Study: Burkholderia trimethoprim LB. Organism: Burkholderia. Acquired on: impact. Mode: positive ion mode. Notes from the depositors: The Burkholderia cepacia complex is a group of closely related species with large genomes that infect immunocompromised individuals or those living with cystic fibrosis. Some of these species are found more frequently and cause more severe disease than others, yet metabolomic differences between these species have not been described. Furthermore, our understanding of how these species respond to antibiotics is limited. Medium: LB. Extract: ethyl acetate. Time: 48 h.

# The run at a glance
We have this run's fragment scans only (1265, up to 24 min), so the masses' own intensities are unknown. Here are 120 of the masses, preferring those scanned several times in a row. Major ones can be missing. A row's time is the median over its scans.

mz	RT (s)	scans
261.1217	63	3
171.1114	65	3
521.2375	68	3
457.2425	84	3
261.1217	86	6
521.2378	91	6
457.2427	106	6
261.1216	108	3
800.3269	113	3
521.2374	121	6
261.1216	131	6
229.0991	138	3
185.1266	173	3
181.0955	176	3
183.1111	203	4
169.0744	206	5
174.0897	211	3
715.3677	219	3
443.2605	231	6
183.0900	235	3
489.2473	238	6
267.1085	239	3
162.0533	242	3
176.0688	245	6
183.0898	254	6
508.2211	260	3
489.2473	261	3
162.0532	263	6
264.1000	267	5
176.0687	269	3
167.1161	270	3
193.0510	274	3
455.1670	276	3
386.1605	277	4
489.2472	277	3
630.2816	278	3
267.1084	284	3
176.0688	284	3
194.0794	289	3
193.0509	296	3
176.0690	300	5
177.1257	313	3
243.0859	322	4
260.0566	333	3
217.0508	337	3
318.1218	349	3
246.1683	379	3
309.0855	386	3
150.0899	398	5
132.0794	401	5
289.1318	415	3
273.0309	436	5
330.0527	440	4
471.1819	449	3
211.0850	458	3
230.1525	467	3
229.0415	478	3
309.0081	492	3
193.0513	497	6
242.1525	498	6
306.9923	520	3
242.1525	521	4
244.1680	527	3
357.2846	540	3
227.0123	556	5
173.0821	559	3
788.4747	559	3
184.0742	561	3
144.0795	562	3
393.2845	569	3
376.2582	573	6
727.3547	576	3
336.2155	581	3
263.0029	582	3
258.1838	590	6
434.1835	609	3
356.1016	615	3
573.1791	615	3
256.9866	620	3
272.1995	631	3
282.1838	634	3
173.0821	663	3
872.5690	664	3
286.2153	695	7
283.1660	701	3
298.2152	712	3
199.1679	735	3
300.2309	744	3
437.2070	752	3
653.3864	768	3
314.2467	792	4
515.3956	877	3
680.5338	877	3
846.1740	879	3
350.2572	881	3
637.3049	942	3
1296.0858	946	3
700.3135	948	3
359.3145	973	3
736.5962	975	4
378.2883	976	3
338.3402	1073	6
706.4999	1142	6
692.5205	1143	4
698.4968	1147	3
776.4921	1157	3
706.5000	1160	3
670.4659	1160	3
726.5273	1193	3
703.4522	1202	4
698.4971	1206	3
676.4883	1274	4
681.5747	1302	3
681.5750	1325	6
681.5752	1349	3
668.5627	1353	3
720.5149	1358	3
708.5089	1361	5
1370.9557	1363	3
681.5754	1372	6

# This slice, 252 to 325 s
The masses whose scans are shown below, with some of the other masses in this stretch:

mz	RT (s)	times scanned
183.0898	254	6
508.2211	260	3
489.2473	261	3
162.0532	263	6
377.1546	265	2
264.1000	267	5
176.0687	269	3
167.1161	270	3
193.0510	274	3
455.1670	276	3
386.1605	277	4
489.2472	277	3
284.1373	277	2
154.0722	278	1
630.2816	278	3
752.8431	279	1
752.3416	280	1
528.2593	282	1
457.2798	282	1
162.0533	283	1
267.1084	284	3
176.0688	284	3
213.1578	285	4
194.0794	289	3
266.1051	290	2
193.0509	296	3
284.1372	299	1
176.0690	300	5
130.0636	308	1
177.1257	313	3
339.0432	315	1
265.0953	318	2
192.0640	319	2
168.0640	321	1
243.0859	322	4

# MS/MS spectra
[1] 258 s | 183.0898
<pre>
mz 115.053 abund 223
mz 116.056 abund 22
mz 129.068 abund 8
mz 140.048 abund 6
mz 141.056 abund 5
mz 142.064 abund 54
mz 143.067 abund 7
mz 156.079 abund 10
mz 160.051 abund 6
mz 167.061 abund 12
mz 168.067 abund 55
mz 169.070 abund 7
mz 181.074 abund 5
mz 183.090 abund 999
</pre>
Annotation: Harman, Cc1nccc2c1[nH]c1ccccc12; C12H10N2, [M+H]+. No standard was run. Likely class: Harmala alkaloids.
Annotated peaks:
- 115.053 C9H7+ (C3H4N2 lost)
- 142.064 C10H8N+ (C2H3N lost)
- 156.079 C11H10N+ (HCN lost)
- 167.061 C11H7N2+ (CH4 lost)
- 183.090 C12H11N2+ precursor
Possible structures for C12H10N2 [M+H]+ (probability):
- Harman, Cc1nccc2c1[nH]c1ccccc12 (93%)
- not listed (7%)

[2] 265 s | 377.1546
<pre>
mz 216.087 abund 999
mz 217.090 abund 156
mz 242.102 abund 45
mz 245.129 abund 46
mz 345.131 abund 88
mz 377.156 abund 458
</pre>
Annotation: Likely formula C16H20N6O5 ([M+H]+, ion C16H21N6O5+).
Annotated peaks:
- 245.129 C14H17N2O2+
- 345.131 C15H17N6O4+ (CH4O lost)
- 377.156 C16H21N6O5+ precursor
Possible structures for C16H20N6O5 [M+H]+ (probability):
- COC(=O)NC(CCc1c(C)nc2n(C)c3nc[nH]c3c(=O)n12)C(=O)OC (48%)
- not listed (52%)

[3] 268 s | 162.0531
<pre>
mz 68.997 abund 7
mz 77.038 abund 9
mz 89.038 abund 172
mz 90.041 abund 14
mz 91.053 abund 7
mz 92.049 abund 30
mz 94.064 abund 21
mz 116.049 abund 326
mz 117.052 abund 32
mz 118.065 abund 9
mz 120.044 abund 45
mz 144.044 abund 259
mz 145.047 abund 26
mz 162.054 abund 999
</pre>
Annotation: Likely formula C9H7NO2 ([M+H]+, ion C9H8NO2+). Likely class: Quinolines and derivatives.
Annotated peaks:
- 89.038 C7H5+ (C2H3NO2 lost)
- 92.049 C6H6N+ (C3H2O2 lost)
- 116.049 C8H6N+ (CH2O2 lost)
- 120.044 C7H6NO+ (C2H2O lost)
- 144.044 C9H6NO+ (H2O lost)
- 162.054 C9H8NO2+ precursor

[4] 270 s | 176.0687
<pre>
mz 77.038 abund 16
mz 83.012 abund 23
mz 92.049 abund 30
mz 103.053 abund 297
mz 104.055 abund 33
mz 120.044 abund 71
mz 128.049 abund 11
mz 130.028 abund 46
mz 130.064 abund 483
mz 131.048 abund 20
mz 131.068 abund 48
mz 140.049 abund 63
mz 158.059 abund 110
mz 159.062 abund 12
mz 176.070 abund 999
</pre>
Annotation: Likely formula C10H9NO2 ([M+H]+, ion C10H10NO2+). Likely class: Quinolines and derivatives.
Annotated peaks:
- 83.012 C4H3O2+ (C6H7N lost)
- 92.049 C6H6N+ (C4H4O2 lost)
- 103.053 C8H7+ (C2H3NO2 lost)
- 120.044 C7H6NO+ (C3H4O lost)
- 130.064 C9H8N+ (CH2O2 lost)
- 131.048 C9H7O+ (CH3NO lost)
- 140.049 C10H6N+ (2 H2O lost)
- 158.059 C10H8NO+ (H2O lost)
- 176.070 C10H10NO2+ precursor
Possible structures for C10H9NO2 [M+H]+ (probability):
- 4-hydroxy-3-methyl-1H-quinolin-2-one, Cc1c(O)c2ccccc2[nH]c1=O (35%)
- 7-hydroxy-8-methyl-1H-quinolin-2-one, Cc1c(O)ccc2ccc(=O)[nH]c12 (3%)
- not listed (62%)

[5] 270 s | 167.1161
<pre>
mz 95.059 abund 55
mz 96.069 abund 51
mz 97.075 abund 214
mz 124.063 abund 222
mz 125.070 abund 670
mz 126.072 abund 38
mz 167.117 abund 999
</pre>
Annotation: Likely formula C9H14N2O ([M+H]+, ion C9H15N2O+).
Annotated peaks:
- 95.059 C5H7N2+ (C4H8O lost)
- 97.075 C5H9N2+ (C4H6O lost)
- 125.070 C6H9N2O+ (C3H6 lost)
- 167.117 C9H15N2O+ precursor
Possible structures for C9H14N2O [M+H]+ (probability):
- 3-Isobutyl-2-methoxypyrazine, COc1nccnc1CC(C)C (42%)
- 5-methyl-3-(2-methylpropyl)-1H-pyrazin-2-one, Cc1c[nH]c(=O)c(CC(C)C)n1 (8%)
- 1-methyl-3-(2-methylpropyl)pyrazin-2-one, CC(C)Cc1nccn(C)c1=O (5%)
- Cc1cnc(CC(C)C)c(=O)[nH]1 (in silico) (3%)
- Cc1ncc(CC(C)C)nc1O (in silico) (3%)
- not listed (39%)

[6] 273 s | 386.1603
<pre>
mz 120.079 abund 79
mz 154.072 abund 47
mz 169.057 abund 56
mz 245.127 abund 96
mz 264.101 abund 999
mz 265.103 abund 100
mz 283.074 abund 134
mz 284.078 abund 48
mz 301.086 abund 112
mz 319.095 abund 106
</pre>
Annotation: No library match. Candidate ion formulas, none certain: C18H28NO6S+, score 0.33; C21H24NO6+, score 0.11.

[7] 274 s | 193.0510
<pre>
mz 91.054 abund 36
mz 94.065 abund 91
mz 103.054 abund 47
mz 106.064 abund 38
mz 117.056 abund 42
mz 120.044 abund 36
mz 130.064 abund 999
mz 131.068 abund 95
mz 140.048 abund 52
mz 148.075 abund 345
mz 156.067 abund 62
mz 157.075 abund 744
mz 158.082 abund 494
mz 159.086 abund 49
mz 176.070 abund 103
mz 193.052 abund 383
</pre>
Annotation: Likely formula C10H9ClN2 ([M+H]+, ion C10H10ClN2+).
Annotated peaks:
- 94.065 C6H8N+ (C4H2ClN lost)
- 103.054 C8H7+ (C2H3ClN2 lost)
- 130.064 C9H8N+ (CH2ClN lost)
- 157.075 C10H9N2+ (HCl lost)
- 193.052 C10H10ClN2+ precursor

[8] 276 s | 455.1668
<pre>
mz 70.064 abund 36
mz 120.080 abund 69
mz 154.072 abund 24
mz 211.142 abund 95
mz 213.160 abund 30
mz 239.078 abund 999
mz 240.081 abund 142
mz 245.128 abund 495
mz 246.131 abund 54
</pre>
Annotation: Best ion formula, uncertain: C24H24N4NaO4+.
Annotated peaks:
- 120.080 C8H10N+

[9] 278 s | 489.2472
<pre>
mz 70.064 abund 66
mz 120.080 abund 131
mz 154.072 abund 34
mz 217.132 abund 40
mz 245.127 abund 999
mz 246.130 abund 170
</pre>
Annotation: Composition C28H33N4O4+; not identified further. Likely class: Carboxylic acids and derivatives.
Annotated peaks:
- 70.064 C4H8N+
- 120.080 C8H10N+
- 217.132 C13H17N2O+
- 245.127 C14H17N2O2+

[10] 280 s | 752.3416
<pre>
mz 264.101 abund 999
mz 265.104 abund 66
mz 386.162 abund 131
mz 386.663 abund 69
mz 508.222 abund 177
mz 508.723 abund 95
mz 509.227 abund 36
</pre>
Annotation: Best ion formula, uncertain: C35H51N7NaO8S+. Another ion of the same compound would help confirm this.

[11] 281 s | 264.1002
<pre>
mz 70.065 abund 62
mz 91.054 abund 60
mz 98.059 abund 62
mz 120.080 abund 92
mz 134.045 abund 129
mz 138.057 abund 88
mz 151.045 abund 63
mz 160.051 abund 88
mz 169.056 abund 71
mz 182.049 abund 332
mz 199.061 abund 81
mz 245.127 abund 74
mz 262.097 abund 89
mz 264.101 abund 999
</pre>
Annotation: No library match. Candidate ion formulas, none certain: C9H18N3O4S+, score 0.12. Small ions: 91.054 C7H7+, 70.065 C4H8N+. Commonly read as 91.054 (benzyl or tropylium), 70.065 (proline immonium), though other structures fit.

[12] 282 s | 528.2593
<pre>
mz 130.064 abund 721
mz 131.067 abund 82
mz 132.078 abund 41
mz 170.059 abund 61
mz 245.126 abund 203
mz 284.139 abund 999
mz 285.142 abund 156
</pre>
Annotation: Composition C30H34N5O4+; not identified further. Likely class: Carboxylic acids and derivatives.
Annotated peaks:
- 130.064 C9H8N+
- 170.059 C11H8NO+
- 245.126 C14H17N2O2+

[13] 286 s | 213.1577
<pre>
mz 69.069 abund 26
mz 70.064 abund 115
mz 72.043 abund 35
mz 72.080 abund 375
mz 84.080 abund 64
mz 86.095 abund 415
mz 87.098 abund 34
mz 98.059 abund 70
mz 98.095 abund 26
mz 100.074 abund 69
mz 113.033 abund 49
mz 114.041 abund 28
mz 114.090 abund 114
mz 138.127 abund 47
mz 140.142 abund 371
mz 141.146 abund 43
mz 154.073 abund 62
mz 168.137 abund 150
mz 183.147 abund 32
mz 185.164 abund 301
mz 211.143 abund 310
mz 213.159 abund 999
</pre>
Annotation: Composition C11H21N2O2+; not identified further. Likely class: Carboxylic acids and derivatives.
Annotated peaks:
- 69.069 C5H9+
- 70.064 C4H8N+
- 72.043 C3H6NO+
- 72.080 C4H10N+
- 84.080 C5H10N+
- 86.095 C5H12N+
- 98.059 C5H8NO+
- 98.095 C6H12N+
- 100.074 C5H10NO+
- 113.033 C4H5N2O2+
- 114.090 C6H12NO+ (C5H9NO lost)
- 138.127 C9H16N+ (C2H5NO2 lost)
- 140.142 C9H18N+ (C2H3NO2 lost)
- 168.137 C10H18NO+ (CH3NO lost)
- 183.147 C10H19N2O+ (CH2O lost)
- 185.164 C10H21N2O+ (CO lost)
- 213.159 C11H21N2O2+ precursor

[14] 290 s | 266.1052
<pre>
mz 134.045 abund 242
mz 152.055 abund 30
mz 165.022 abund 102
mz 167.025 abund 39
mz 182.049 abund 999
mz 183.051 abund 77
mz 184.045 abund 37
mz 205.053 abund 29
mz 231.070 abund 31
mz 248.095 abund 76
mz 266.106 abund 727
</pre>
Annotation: [M+H]+ of C11H15N5OS, probably CSc1nc(NCC=C(C)CO)c2[nH]cnc2n1. Likely class: Imidazopyrimidines.
Annotated peaks:
- 134.045 C5H4N5+
- 165.022 C6H5N4S+ (*c1nc(SC)nc2nc[nH]c12)
- 182.049 C6H8N5S+ (*Nc1nc(SC)nc2nc[nH]c12)
- 248.095 C11H14N5S+ (H2O lost)
- 266.106 C11H16N5OS+ precursor
Possible structures for C11H15N5OS [M+H]+ (probability):
- CSc1nc(NCC=C(C)CO)c2[nH]cnc2n1 (73%)
- not listed (27%)

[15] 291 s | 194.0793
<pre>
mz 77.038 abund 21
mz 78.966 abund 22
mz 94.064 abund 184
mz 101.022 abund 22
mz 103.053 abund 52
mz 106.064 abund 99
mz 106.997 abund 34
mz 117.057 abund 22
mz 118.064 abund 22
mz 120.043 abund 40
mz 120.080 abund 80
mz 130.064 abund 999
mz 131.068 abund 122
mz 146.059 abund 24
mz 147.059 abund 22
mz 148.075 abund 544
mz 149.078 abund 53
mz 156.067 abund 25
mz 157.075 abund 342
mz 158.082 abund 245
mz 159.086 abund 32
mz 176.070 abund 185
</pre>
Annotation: Tentatively 4-(2-aminophenyl)-4-oxobutanoic acid, Nc1ccccc1C(=O)CCC(=O)O (C10H11NO3, [M+H]+).
Annotated peaks:
- 94.064 C6H8N+
- 103.053 C8H7+ (C2H5NO3 lost)
- 106.064 C7H8N+ (C3H4O3 lost)
- 120.043 C7H6NO+ (C3H6O2 lost)
- 120.080 C8H10N+ (C2H2O3 lost)
- 130.064 C9H8N+ (CH2O2 + H2O lost)
- 148.075 C9H10NO+ (CH2O2 lost)
- 176.070 C10H10NO2+ (H2O lost)
Possible structures for C10H11NO3 [M+H]+ (probability):
- 4-(2-aminophenyl)-4-oxobutanoic acid, Nc1ccccc1C(=O)CCC(=O)O (52%)
- not listed (48%)

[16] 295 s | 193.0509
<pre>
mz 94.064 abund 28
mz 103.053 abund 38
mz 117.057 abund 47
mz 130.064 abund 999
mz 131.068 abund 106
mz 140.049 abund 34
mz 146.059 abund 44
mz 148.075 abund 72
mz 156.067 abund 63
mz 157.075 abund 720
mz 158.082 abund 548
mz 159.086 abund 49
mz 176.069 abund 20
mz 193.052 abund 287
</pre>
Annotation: Likely formula C10H9ClN2 ([M+H]+, ion C10H10ClN2+).
Annotated peaks:
- 130.064 C9H8N+ (CH2ClN lost)
- 157.075 C10H9N2+ (HCl lost)
- 193.052 C10H10ClN2+ precursor

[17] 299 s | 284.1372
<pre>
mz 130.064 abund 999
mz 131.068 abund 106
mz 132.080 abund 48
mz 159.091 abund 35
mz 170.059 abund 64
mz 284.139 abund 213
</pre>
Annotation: Putatively cyclo(L-Trp-L-Pro) (C16H17N3O2, [M+H]+): c1(CC2NC(=O)C3CCCN3C2=O)c[nH]c2ccccc12. (Carboxylic acids and derivatives).
Annotated peaks:
- 130.064 C9H8N+ indolylmethyl (quinolinium)
- 132.080 C9H10N+ (*Cc1c[nH]c2ccccc12)
- 159.091 C10H11N2+ tryptophan immonium
- 170.059 C11H8NO+
- 284.139 C16H18N3O2+ precursor

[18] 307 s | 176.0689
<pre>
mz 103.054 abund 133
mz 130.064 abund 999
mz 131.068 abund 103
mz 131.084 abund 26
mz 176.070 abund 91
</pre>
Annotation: [M+H]+ of C10H9NO2, probably Indole-3-acetic acid, O=C(O)Cc1c[nH]c2ccccc12.
Annotated peaks:
- 103.054 C8H7+ (C2H3NO2 lost)
- 130.064 C9H8N+ indolylmethyl (quinolinium)
- 176.070 C10H10NO2+ precursor
Possible structures for C10H9NO2 [M+H]+ (probability):
- Indole-3-acetic acid, O=C(O)Cc1c[nH]c2ccccc12 (75%)
- not listed (25%)

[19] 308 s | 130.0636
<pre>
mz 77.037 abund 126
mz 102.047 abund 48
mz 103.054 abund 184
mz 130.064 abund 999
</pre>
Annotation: Composition C9H8N+; not identified further.
Annotated peaks:
- 77.037 C6H5+ (C3H3N lost)
- 103.054 C8H7+ (HCN lost)
- 130.064 C9H8N+ precursor

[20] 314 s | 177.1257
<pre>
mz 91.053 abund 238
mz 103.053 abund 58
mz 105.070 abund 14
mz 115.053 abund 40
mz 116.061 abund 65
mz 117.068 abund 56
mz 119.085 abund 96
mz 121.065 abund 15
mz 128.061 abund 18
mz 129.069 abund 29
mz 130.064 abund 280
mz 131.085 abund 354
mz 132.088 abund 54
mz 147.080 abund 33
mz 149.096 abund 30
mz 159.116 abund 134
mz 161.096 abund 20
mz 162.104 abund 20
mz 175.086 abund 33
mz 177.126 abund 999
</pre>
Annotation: Likely formula C12H16O ([M+H]+, ion C12H17O+).
Annotated peaks:
- 91.053 C7H7+ (C5H10O lost)
- 103.053 C8H7+ (C4H10O lost)
- 105.070 C8H9+ (C4H8O lost)
- 115.053 C9H7+
- 117.068 C9H9+ (C3H8O lost)
- 119.085 C9H11+ (C3H6O lost)
- 121.065 C8H9O+ (C4H8 lost)
- 129.069 C10H9+
- 131.085 C10H11+ (C2H6O lost)
- 147.080 C10H11O+ (C2H6 lost)
- 149.096 C10H13O+ (C2H4 lost)
- 159.116 C12H15+ (H2O lost)
- 161.096 C11H13O+ (CH4 lost)
- 177.126 C12H17O+ precursor

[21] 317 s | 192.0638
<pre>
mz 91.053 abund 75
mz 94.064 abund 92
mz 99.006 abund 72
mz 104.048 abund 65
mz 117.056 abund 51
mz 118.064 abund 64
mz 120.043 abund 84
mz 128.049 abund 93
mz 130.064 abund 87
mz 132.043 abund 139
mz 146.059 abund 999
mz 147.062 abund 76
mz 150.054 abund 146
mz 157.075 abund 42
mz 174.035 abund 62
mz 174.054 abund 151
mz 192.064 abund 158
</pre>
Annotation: Likely formula C10H9NO3 ([M+H]+, ion C10H10NO3+).
Annotated peaks:
- 91.053 C7H7+
- 94.064 C6H8N+ (C4H2O3 lost)
- 99.006 C4H3O3+ (C6H7N lost)
- 104.048 C7H6N+ (C3H4O3 lost)
- 118.064 C8H8N+ (C2H2O3 lost)
- 120.043 C7H6NO+ (C3H4O2 lost)
- 128.049 C9H6N+ (CH2O2 + H2O lost)
- 130.064 C9H8N+ (CH2O3 lost)
- 132.043 C8H6NO+ (C2H4O2 lost)
- 146.059 C9H8NO+ (CH2O2 lost)
- 150.054 C8H8NO2+ (C2H2O lost)
- 174.054 C10H8NO2+ (H2O lost)
- 192.064 C10H10NO3+ precursor

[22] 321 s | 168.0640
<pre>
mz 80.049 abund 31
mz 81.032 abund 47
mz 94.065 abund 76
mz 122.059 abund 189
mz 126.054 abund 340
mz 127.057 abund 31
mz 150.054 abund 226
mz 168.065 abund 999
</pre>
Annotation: Likely formula C8H9NO3 ([M+H]+, ion C8H10NO3+).
Annotated peaks:
- 80.049 C5H6N+ (C3H4O3 lost)
- 81.032 C5H5O+ (C3H5NO2 lost)
- 94.065 C6H8N+ (C2H2O3 lost)
- 122.059 C7H8NO+ (CH2O2 lost)
- 126.054 C6H8NO2+ (C2H2O lost)
- 150.054 C8H8NO2+ (H2O lost)
- 168.065 C8H10NO3+ precursor
Possible structures for C8H9NO3 [M+H]+ (probability):
- 2-acetyl-3-hydroxy-1-methylpyridin-4-one, CC(=O)c1c(O)c(=O)ccn1C (6%)
- Pyridoxal, Cc1ncc(CO)c(C=O)c1O (5%)
- not listed (89%)

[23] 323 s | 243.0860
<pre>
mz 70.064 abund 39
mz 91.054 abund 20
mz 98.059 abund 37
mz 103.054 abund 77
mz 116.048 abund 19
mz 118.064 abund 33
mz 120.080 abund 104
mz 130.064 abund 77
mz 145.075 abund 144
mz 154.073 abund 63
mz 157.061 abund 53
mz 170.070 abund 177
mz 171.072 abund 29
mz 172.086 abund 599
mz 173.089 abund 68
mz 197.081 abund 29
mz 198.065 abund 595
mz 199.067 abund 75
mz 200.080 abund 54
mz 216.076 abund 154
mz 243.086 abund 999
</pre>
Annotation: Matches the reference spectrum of lumichrome. Formula C12H10N4O2, ion [M+H]+, structure Cc1cc2nc3[nH]c(=O)[nH]c(=O)c3nc2cc1C.
Annotated peaks:
- 91.054 C7H7+
- 103.054 C8H7+
- 118.064 C8H8N+
- 130.064 C9H8N+
- 145.075 C9H9N2+ (C3H2N2O2 lost)
- 170.070 C10H8N3+ (C2H3NO2 lost)
- 172.086 C10H10N3+ (C2HNO2 lost)
- 197.081 C11H9N4+ (CH2O2 lost)
- 198.065 C11H8N3O+ (CH3NO lost)
- 200.080 C11H10N3O+ (HNCO lost)
- 216.076 C11H10N3O2+ (HCN lost)
- 243.086 C12H11N4O2+ precursor

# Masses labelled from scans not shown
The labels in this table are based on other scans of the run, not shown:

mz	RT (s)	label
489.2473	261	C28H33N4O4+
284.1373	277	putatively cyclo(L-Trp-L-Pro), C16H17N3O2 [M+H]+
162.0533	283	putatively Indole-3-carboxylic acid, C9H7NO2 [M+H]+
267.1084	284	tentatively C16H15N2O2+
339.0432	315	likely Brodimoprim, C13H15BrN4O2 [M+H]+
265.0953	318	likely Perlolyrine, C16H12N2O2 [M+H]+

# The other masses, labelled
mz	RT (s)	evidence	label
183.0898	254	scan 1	Harman, C12H10N2 [M+H]+
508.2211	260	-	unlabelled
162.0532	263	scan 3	probably C9H7NO2 [M+H]+
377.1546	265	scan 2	probably C16H20N6O5 [M+H]+
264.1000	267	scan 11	unlabelled
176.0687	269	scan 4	probably C10H9NO2 [M+H]+
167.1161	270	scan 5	probably C9H14N2O [M+H]+
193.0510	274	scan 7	probably C10H9ClN2 [M+H]+
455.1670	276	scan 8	tentatively C24H24N4NaO4+
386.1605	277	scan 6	unlabelled
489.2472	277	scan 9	C28H33N4O4+
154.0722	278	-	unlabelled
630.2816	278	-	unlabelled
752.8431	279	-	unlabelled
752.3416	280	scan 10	tentatively C35H51N7NaO8S+
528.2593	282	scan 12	C30H34N5O4+
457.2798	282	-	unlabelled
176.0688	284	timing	probably [M+H-H2O]+ of the molecule that gives 194.0794 (tentatively 4-(2-aminophenyl)-4-oxobutanoic acid)
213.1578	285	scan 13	C11H21N2O2+
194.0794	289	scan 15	tentatively 4-(2-aminophenyl)-4-oxobutanoic acid, C10H11NO3 [M+H]+
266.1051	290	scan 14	likely CSc1nc(NCC=C(C)CO)c2[nH]cnc2n1, C11H15N5OS [M+H]+
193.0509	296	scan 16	probably C10H9ClN2 [M+H]+
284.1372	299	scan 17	putatively cyclo(L-Trp-L-Pro), C16H17N3O2 [M+H]+
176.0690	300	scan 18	likely Indole-3-acetic acid, C10H9NO2 [M+H]+
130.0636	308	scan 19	C9H8N+
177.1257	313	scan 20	probably C12H16O [M+H]+
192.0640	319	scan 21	probably C10H9NO3 [M+H]+
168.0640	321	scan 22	probably C8H9NO3 [M+H]+
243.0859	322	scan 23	putatively lumichrome, C12H10N4O2 [M+H]+

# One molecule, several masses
- At 289 s, 2 masses probably come from one molecule, tentatively 4-(2-aminophenyl)-4-oxobutanoic acid (C10H11NO3): 194.0794 [M+H]+ and 176.0688 [M+H-H2O]+.